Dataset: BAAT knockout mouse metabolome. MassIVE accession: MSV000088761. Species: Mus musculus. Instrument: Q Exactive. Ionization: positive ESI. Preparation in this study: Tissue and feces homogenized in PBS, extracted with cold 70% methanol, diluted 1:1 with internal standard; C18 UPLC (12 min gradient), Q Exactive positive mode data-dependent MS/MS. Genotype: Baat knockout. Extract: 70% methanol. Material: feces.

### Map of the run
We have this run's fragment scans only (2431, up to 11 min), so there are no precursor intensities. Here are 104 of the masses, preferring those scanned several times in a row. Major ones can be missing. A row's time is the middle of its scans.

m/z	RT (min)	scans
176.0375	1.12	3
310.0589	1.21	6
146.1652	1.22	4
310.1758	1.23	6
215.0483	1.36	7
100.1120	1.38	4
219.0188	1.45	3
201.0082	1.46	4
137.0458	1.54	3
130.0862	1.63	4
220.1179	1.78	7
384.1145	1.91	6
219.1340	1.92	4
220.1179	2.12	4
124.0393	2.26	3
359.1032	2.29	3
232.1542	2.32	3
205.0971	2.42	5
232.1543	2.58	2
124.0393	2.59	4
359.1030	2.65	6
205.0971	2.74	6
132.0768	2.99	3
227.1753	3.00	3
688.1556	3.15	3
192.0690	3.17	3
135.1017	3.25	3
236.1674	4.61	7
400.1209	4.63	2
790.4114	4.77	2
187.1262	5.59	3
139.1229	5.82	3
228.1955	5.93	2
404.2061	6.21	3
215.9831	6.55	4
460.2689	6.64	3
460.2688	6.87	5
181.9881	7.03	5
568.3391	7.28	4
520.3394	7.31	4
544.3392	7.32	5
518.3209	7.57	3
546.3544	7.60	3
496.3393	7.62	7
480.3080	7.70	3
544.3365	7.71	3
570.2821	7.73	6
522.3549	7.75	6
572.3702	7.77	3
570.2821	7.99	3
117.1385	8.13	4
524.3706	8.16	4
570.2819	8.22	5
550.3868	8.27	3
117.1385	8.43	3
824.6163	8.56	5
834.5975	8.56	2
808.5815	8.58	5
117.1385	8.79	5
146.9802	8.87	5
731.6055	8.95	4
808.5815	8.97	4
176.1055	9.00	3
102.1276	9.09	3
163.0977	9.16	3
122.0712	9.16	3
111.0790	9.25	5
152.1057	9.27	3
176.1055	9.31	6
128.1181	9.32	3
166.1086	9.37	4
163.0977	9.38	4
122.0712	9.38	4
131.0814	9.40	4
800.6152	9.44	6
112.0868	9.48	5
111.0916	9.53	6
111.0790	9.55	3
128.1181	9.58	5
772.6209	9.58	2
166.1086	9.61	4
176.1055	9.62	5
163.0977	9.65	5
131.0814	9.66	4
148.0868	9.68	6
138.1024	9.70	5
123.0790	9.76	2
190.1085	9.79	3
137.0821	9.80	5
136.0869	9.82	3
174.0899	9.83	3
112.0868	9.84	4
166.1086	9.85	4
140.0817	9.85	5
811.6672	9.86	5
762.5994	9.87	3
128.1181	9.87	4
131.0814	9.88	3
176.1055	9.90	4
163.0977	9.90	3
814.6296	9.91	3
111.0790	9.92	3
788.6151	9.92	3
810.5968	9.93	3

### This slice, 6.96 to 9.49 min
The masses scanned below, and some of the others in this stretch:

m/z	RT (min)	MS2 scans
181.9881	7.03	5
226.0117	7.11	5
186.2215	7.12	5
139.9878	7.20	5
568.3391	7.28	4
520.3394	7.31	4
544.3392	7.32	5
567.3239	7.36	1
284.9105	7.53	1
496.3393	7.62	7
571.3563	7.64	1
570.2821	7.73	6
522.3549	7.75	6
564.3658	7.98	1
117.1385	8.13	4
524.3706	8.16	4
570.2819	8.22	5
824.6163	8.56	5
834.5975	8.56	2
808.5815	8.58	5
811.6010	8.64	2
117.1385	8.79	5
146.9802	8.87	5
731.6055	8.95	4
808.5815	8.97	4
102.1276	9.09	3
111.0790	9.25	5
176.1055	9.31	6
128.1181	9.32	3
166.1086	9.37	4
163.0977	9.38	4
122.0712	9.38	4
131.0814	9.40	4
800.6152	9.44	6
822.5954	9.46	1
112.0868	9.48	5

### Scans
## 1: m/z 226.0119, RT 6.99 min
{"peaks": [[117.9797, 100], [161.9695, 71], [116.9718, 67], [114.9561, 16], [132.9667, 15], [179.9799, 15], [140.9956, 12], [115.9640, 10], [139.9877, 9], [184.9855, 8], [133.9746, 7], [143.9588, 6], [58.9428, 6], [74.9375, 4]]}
Reads as inorganic or metal-containing ion.

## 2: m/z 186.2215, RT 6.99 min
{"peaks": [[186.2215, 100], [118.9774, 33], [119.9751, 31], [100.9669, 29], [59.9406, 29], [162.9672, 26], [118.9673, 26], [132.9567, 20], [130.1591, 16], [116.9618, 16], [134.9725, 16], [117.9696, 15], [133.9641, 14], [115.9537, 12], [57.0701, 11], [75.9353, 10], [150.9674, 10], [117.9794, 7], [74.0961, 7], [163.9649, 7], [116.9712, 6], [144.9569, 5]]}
Precursor loses C4H8 to 130.1591. Fragment formulas: 130.1591 C8H20N+, 74.0961 C4H12N+, 57.0701 C4H9+. Composition C12H28N+; not identified further. Much of the strong signal is not assigned to this ion.

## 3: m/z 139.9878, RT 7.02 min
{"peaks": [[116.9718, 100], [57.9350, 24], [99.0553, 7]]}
Reads as inorganic or metal-containing ion. This scan alone may not settle the call.

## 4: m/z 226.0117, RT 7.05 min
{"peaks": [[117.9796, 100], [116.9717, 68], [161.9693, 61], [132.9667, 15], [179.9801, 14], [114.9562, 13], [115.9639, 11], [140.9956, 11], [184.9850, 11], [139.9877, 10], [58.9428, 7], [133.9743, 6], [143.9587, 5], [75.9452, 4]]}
Reads as inorganic or metal-containing ion.

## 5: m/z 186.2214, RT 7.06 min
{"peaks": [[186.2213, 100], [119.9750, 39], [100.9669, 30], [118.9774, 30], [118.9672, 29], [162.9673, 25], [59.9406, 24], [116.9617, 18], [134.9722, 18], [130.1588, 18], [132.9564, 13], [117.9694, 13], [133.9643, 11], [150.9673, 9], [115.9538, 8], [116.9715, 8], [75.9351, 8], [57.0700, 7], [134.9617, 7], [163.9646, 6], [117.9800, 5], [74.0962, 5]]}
Precursor loses C4H8 to 130.1588. Composition C12H28N+; not identified further. Much of the strong signal is not assigned to this ion.

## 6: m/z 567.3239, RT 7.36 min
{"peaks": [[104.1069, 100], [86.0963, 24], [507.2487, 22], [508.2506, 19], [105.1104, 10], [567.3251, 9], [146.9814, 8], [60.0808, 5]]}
Precursor loses C3H9N to 508.2506. A weak lead: LPC 20:4, C28H50NO7P, [M+Na]+. The selected precursor is its M+1 isotope peak.

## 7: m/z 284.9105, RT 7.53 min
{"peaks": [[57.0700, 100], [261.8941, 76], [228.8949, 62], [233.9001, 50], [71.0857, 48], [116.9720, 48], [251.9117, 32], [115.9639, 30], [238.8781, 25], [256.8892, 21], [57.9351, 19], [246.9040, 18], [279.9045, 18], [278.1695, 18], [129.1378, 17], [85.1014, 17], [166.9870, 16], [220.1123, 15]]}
Reads as inorganic or metal-containing ion.

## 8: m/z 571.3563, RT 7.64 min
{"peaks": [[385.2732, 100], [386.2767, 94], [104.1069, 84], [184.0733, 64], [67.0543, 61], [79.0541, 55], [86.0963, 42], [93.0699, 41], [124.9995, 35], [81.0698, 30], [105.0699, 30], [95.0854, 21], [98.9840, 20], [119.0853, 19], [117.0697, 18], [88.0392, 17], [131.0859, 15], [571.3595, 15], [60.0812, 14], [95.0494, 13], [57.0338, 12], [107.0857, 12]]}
C30H53NO7P+; most likely C30H52NO7P as [M+H]+. No structure assigned. Likely class: Glycerophospholipids. The selected precursor is its M+1 isotope peak.

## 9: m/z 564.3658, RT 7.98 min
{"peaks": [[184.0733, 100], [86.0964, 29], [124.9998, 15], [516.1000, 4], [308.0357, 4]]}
Likely the lipid PC 20:1 (C28H54NO8P, [M+H]+).

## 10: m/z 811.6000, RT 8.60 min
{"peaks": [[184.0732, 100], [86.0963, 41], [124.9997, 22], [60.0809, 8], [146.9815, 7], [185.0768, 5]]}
A weak lead: PC 38:4, C46H84NO8P, [M+H]+. The selected precursor is its M+1 isotope peak.

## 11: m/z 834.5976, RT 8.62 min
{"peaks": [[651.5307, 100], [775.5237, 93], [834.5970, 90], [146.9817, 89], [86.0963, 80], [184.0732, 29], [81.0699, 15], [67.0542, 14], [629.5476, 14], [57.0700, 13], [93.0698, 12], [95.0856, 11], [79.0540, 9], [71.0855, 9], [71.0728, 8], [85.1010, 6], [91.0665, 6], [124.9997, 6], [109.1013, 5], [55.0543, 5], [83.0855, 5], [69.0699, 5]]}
Precursor loses C3H9N to 775.5237. C46H86NNaO8P+; most likely C46H86NO8P as [M+Na]+. No structure assigned. Likely class: Glycerophospholipids.

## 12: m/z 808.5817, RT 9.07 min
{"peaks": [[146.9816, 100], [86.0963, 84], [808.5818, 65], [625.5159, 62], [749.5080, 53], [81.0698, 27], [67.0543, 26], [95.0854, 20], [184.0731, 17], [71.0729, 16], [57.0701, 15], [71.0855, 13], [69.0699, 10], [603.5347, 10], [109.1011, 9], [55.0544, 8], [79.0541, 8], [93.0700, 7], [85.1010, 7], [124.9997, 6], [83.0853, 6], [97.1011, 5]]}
Precursor loses C3H9N to 749.5080. C44H84NNaO8P+; most likely C44H84NO8P as [M+Na]+. No structure assigned. Likely class: Glycerophospholipids.

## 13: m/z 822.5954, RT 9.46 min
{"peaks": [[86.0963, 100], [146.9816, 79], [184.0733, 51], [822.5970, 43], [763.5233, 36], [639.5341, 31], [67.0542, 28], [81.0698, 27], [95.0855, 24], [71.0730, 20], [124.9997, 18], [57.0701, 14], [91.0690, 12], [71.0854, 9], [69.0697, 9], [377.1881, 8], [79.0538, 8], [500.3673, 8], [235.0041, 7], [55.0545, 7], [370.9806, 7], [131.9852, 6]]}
Precursor loses C3H9N to 763.5233. Ion formula probably C45H86NNaO8P+.

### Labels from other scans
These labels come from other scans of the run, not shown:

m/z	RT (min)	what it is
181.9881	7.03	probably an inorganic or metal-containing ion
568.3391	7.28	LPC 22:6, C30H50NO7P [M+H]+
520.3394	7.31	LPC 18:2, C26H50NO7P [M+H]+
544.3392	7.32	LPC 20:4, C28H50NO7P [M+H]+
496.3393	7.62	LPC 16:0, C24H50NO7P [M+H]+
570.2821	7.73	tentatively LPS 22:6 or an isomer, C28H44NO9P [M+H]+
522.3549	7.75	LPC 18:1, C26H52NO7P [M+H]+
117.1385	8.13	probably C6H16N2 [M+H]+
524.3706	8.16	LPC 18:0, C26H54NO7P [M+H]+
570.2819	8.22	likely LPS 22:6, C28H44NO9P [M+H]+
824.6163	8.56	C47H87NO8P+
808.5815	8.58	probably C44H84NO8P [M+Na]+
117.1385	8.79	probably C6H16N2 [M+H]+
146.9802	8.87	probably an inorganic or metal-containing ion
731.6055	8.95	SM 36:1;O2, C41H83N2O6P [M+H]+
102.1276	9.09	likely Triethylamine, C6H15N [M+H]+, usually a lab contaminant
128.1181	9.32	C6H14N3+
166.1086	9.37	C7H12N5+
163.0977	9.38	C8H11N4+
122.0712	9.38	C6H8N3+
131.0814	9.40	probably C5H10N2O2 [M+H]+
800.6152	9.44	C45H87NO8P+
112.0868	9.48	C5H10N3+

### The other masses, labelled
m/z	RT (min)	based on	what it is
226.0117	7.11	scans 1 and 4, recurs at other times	probably an inorganic or metal-containing ion (perhaps background, or a peak's tail)
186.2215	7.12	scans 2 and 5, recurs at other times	probably C12H28N+ (the spectrum may be mixed) (perhaps background, or a peak's tail)
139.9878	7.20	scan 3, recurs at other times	probably an inorganic or metal-containing ion (perhaps background, or a peak's tail)
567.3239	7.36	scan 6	perhaps an isotope peak of C28H50NNaO7P+
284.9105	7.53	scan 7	probably an inorganic or metal-containing ion
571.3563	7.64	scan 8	perhaps an isotope peak of C30H53NO7P+
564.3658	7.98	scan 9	likely PC 20:1, C28H54NO8P [M+H]+
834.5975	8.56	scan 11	probably C46H86NO8P [M+Na]+
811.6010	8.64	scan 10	perhaps an isotope peak of C46H85NO8P+
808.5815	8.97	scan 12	probably C44H84NO8P [M+Na]+
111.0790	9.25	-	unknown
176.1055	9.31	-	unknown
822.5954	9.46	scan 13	tentatively C45H86NNaO8P+